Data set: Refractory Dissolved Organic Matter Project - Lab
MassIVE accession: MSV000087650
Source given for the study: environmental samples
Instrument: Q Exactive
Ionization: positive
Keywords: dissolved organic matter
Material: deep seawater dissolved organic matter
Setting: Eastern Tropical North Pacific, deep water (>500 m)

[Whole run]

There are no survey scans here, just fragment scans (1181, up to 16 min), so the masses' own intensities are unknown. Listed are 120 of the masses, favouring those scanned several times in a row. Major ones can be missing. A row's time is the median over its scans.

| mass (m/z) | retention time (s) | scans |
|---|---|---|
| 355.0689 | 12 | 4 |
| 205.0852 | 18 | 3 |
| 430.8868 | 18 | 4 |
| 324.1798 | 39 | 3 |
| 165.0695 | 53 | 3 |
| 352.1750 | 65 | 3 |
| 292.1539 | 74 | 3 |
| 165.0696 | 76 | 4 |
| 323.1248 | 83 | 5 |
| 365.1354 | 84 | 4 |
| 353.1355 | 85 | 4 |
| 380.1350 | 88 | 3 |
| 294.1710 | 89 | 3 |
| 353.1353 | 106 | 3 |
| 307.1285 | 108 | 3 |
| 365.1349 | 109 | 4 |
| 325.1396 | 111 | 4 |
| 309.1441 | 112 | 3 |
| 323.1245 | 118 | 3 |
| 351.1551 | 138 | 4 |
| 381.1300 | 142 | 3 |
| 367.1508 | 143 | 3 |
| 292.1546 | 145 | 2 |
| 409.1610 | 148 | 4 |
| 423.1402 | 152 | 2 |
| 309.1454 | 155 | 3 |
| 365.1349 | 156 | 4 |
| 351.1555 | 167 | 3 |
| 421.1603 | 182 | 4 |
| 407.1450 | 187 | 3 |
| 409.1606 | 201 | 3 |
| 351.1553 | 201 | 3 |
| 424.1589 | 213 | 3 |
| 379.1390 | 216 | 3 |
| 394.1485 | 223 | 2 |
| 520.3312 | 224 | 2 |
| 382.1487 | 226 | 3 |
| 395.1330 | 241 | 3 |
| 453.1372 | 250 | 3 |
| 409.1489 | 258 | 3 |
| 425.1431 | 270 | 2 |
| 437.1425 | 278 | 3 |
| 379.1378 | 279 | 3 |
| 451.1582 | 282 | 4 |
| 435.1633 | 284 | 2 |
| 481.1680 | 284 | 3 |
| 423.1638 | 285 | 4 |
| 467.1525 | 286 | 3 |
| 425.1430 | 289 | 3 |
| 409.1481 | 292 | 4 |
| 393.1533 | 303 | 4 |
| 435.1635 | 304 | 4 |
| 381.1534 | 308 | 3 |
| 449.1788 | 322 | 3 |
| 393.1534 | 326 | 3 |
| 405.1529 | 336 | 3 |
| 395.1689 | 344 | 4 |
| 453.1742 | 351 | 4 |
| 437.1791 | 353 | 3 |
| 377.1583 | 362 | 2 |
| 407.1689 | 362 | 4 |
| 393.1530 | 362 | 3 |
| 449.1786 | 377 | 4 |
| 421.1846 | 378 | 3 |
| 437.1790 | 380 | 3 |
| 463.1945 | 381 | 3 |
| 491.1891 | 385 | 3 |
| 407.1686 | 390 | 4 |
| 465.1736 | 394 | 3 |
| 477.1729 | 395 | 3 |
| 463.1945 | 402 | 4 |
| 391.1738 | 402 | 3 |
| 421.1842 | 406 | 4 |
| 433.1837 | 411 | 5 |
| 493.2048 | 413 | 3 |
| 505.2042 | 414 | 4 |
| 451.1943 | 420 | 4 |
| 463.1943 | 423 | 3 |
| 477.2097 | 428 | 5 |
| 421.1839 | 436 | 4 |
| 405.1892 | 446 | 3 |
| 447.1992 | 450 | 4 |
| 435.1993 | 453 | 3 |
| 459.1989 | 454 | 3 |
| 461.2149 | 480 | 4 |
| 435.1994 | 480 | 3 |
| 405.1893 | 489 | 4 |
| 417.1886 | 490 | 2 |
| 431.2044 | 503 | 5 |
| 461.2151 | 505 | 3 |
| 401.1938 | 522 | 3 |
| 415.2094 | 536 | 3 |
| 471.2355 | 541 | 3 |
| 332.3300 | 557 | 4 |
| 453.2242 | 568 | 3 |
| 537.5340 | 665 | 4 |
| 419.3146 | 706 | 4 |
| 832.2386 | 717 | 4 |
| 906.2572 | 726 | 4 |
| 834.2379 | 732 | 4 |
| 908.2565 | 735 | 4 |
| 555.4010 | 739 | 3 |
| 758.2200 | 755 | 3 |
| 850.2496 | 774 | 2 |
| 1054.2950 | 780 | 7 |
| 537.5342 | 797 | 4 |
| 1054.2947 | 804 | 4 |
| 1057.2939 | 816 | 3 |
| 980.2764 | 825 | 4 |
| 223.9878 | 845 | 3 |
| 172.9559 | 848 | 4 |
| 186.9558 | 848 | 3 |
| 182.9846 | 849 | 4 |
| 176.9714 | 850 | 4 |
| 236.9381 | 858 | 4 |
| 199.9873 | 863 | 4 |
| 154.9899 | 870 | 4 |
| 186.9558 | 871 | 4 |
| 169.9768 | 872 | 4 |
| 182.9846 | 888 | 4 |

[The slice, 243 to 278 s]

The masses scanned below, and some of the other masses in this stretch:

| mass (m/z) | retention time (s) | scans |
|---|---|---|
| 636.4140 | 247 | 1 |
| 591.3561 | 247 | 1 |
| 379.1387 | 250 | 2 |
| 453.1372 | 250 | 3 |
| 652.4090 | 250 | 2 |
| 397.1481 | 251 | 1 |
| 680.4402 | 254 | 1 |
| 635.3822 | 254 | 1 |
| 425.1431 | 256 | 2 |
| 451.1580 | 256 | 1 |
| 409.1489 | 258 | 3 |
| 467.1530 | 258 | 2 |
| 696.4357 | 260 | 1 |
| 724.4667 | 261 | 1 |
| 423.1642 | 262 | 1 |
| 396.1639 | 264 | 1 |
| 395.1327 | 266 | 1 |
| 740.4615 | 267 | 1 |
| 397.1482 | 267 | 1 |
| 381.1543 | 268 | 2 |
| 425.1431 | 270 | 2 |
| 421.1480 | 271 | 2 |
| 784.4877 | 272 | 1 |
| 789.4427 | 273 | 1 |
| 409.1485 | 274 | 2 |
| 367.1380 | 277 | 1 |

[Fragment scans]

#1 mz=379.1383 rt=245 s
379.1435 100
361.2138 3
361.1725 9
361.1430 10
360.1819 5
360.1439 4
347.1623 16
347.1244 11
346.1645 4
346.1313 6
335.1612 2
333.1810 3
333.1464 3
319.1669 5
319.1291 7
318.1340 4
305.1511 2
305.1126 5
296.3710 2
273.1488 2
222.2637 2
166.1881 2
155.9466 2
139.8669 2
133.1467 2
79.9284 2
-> Ion formula C19H23O8+; adduct and structure open. This scan alone may not settle the call.

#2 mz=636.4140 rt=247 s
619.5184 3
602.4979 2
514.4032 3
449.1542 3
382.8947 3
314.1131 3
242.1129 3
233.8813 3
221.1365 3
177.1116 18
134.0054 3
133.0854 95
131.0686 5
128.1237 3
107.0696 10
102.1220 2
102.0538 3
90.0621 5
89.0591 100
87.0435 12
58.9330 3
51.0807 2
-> Likely formula C28H58O14 ([M+NH4]+, ion C28H62NO14+). Likely class: Organooxygen compounds.
Ranked candidates for C28H58O14 [M+NH4]+: CCOCCOCCOCCOCCOCCOCCOCCOCCOCCOCCOCCOCCOCCO, p=19%; OCCOCCOCCOCCOCCOCCOCCCCOCCOCCOCCOCCOCCOCCO (in silico), p=13%; not listed, p=68%

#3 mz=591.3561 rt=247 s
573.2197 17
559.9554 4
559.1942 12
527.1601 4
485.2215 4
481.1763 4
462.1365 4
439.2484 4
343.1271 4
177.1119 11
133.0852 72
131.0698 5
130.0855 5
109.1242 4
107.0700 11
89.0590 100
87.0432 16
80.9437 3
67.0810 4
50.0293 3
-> HO-PEG13-OH, OCCOCCOCCOCCOCCOCCOCCOCCOCCOCCOCCOCCOCCO; C26H54O14, [M+H]+. No standard was run. Likely class: Organooxygen compounds.
Ranked candidates for C26H54O14 [M+H]+: HO-PEG13-OH, OCCOCCOCCOCCOCCOCCOCCOCCOCCOCCOCCOCCOCCO, p=94%; not listed, p=6%

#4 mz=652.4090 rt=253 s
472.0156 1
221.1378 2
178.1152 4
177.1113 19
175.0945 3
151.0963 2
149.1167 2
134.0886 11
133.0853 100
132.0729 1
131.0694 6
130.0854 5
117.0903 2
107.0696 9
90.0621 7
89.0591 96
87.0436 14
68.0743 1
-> Best ion formula, uncertain: C28H62NO15+. Likely class: Organooxygen compounds.

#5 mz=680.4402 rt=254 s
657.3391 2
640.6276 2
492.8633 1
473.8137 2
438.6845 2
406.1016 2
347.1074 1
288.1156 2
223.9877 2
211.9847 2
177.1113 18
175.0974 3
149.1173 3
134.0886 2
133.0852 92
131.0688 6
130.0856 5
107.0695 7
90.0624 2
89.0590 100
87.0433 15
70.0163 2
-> Likely formula C30H62O15 ([M+NH4]+, ion C30H66NO15+).
Ranked candidates for C30H62O15 [M+NH4]+: CCOCCOCCOCCOCCOCCOCCOCCOCCOCCOCCOCCOCCOCCOCCO, p=43%; OCCOCCOCCOCCOCCOCCOCCCCOCCOCCOCCOCCOCCOCCOCCO, p=17%; not listed, p=40%

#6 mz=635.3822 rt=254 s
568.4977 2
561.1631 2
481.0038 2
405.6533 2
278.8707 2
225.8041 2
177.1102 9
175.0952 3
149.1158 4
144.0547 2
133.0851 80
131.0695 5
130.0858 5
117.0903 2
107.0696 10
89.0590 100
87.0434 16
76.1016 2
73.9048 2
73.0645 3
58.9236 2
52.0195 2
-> Likely HO-PEG14-OH, OCCOCCOCCOCCOCCOCCOCCOCCOCCOCCOCCOCCOCCOCCO (C28H58O15, [M+H]+). Likely class: Organooxygen compounds.
Ranked candidates for C28H58O15 [M+H]+: HO-PEG14-OH, OCCOCCOCCOCCOCCOCCOCCOCCOCCOCCOCCOCCOCCOCCO, p=82%; not listed, p=18%

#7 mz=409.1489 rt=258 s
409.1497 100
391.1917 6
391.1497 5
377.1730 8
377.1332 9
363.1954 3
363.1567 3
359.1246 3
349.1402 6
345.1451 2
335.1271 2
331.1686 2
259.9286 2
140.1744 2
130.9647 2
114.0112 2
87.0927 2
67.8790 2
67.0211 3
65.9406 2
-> Ion formula C20H25O9+; adduct and structure open. This scan alone may not settle the call.

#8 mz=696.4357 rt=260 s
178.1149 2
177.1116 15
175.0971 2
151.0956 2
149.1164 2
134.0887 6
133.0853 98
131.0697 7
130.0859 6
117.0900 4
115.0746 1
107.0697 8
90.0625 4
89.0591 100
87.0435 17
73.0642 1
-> Likely HO-PEG15-OH, OCCOCCOCCOCCOCCOCCOCCOCCOCCOCCOCCOCCOCCOCCOCCO (C30H62O16, [M+NH4]+). Likely class: Organooxygen compounds.
Ranked candidates for C30H62O16 [M+NH4]+: HO-PEG15-OH, OCCOCCOCCOCCOCCOCCOCCOCCOCCOCCOCCOCCOCCOCCOCCO, p=89%; not listed, p=11%

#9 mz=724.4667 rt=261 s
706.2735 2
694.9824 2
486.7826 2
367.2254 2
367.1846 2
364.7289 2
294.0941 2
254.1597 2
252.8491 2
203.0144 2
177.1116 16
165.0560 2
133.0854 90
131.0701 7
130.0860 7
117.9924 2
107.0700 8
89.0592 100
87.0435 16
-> Best ion formula, uncertain: C32H70NO16+.
Ranked candidates for C32H66O16 [M+NH4]+: OCCOCCOCCOCCOCCOCCOCCOCCCCOCCOCCOCCOCCOCCOCCOCCO (in silico), p=11%; CCOCCOCCOCCOCCOCCOCCOCCOCCOCCOCCOCCOCCOCCOCCOCCO, p=4%; not listed, p=85%

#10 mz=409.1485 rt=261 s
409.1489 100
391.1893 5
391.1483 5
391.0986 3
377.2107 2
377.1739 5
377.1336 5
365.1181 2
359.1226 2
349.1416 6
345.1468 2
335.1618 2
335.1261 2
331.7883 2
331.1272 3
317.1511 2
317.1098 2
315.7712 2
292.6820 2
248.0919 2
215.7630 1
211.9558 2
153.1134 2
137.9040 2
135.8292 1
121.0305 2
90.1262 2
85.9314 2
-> Ion formula C20H25O9+; adduct and structure open. This scan alone may not settle the call.

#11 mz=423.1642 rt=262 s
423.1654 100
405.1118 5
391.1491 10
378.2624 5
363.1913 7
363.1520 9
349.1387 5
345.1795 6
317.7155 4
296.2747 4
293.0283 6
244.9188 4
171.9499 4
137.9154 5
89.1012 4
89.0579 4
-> Best ion formula, uncertain: C21H27O9+. This scan alone may not settle the call.

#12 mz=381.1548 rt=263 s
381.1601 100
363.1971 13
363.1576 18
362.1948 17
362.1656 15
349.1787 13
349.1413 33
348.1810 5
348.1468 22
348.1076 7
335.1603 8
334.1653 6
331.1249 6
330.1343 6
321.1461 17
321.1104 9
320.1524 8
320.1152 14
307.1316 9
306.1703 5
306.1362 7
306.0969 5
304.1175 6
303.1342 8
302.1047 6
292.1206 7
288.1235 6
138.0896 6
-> Ion formula C19H25O8+; adduct and structure open. This scan alone may not settle the call.

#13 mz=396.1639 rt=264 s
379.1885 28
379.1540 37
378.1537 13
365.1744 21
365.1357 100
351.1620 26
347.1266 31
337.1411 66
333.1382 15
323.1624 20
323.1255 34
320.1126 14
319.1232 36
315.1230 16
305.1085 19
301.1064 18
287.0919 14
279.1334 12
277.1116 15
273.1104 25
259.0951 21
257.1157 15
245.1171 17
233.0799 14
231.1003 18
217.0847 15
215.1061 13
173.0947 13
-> Neutral losses: H2O to 378.1537. Best ion formula, uncertain: C19H26NO8+. This ion alone may not settle the call.

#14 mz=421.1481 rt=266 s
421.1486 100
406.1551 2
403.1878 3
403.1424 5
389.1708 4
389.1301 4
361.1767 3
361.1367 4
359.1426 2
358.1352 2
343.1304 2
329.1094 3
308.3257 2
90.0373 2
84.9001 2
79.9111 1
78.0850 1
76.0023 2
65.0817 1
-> Ion formula C21H25O9+; adduct and structure open. This scan alone may not settle the call.

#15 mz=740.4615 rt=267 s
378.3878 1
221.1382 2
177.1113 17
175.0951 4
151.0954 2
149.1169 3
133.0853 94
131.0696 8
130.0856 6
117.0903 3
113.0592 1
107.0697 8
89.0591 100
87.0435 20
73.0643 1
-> Likely HO-PEG16-OH, OCCOCCOCCOCCOCCOCCOCCOCCOCCOCCOCCOCCOCCOCCOCCOCCO (C32H66O17, [M+NH4]+). Likely class: Organooxygen compounds.
Ranked candidates for C32H66O17 [M+NH4]+: HO-PEG16-OH, OCCOCCOCCOCCOCCOCCOCCOCCOCCOCCOCCOCCOCCOCCOCCOCCO, p=84%; not listed, p=16%

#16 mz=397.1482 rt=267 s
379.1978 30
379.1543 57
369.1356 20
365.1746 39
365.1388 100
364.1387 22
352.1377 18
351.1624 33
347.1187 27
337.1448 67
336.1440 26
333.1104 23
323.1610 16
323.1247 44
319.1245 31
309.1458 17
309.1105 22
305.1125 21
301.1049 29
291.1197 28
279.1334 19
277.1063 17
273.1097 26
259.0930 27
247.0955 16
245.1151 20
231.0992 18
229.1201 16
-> Best ion formula, uncertain: C19H25O9+. This scan alone may not settle the call.

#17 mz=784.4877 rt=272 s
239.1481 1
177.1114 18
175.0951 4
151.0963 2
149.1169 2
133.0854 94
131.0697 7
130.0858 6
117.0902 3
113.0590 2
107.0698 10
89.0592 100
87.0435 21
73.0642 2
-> Likely HO-PEG17-OH, OCCOCCOCCOCCOCCOCCOCCOCCOCCOCCOCCOCCOCCOCCOCCOCCOCCO (C34H70O18, [M+NH4]+). Likely class: Organooxygen compounds.
Ranked candidates for C34H70O18 [M+NH4]+: HO-PEG17-OH, OCCOCCOCCOCCOCCOCCOCCOCCOCCOCCOCCOCCOCCOCCOCCOCCOCCO, p=87%; not listed, p=13%

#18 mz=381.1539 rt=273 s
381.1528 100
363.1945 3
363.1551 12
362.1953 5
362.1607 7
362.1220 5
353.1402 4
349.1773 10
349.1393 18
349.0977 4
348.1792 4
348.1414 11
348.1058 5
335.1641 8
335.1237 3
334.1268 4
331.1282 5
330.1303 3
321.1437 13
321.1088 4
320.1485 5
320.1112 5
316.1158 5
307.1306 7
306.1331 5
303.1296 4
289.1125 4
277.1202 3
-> Ion formula C19H25O8+; adduct and structure open. This scan alone may not settle the call.

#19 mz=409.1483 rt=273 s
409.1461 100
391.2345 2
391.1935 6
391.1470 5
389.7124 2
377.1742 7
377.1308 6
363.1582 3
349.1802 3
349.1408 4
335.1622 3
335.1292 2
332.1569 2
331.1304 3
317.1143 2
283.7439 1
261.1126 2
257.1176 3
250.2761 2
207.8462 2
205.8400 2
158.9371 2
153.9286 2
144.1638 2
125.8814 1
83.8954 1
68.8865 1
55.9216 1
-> Ion formula C20H25O9+; adduct and structure open. This scan alone may not settle the call.

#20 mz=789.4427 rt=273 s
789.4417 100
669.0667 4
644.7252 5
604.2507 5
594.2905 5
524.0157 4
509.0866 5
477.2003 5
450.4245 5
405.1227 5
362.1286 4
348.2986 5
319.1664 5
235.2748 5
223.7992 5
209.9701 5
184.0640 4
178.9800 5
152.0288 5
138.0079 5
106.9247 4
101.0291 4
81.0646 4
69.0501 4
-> Appears at about the same time as scan 17, and together they fit one molecule, C34H70O18, as [M+NH4]+ there and [M+Na]+ here. The ion is then C34H70NaO18+.

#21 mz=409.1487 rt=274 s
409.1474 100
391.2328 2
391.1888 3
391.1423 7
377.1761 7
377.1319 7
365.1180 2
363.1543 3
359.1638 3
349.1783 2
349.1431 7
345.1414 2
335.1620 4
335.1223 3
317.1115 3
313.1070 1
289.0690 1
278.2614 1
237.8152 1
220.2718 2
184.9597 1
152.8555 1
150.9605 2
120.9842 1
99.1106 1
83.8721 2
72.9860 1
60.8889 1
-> Ion formula C20H25O9+; adduct and structure open. This scan alone may not settle the call.

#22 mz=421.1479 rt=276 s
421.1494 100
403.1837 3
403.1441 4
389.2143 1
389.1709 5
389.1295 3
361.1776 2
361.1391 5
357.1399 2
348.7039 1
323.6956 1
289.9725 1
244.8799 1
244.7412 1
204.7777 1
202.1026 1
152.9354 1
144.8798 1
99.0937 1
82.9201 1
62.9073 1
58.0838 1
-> Best ion formula, uncertain: C21H25O9+. This scan alone may not settle the call.

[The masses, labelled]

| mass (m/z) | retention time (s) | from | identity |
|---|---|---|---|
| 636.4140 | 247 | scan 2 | probably C28H58O14 [M+NH4]+, in a PEG-type series, so probably a contaminant |
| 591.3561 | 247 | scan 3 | HO-PEG13-OH, C26H54O14 [M+H]+, usually a lab contaminant |
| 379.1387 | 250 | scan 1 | probably C19H23O8+ |
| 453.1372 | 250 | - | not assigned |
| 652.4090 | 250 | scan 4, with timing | probably [M+NH4]+ of the molecule that gives 635.3822 (likely HO-PEG14-OH), usually a lab contaminant |
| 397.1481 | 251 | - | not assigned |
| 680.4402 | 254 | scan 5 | probably C30H62O15 [M+NH4]+, in a PEG-type series, so probably a contaminant |
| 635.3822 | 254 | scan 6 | likely HO-PEG14-OH, C28H58O15 [M+H]+, usually a lab contaminant |
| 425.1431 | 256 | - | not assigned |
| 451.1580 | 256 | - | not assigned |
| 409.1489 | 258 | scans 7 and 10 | probably C20H25O9+ |
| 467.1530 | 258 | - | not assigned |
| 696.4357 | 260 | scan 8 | likely HO-PEG15-OH, C30H62O16 [M+NH4]+, usually a lab contaminant |
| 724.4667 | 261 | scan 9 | tentatively C32H70NO16+, in a PEG-type series, so probably a contaminant |
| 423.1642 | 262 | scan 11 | tentatively C21H27O9+ |
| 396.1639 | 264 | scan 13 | tentatively C19H26NO8+ |
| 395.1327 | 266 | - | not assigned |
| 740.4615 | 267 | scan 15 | likely HO-PEG16-OH, C32H66O17 [M+NH4]+, usually a lab contaminant |
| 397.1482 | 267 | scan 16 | tentatively C19H25O9+ |
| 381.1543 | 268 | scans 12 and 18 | probably C19H25O8+ |
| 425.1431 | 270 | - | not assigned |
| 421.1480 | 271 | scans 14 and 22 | probably C21H25O9+ |
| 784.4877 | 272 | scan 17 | likely HO-PEG17-OH, C34H70O18 [M+NH4]+, usually a lab contaminant |
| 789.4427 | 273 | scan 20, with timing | probably [M+Na]+ of the molecule that gives 784.4877 (likely HO-PEG17-OH), usually a lab contaminant |
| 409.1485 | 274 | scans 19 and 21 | probably C20H25O9+ |
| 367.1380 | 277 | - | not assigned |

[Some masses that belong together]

- At 254 s, 2 masses probably come from one molecule, likely HO-PEG14-OH (C28H58O15), usually a lab contaminant: 635.3822 [M+H]+ and 652.4090 [M+NH4]+.
- At 272 s, 2 masses probably come from one molecule, likely HO-PEG17-OH (C34H70O18), usually a lab contaminant: 784.4877 [M+NH4]+ and 789.4427 [M+Na]+.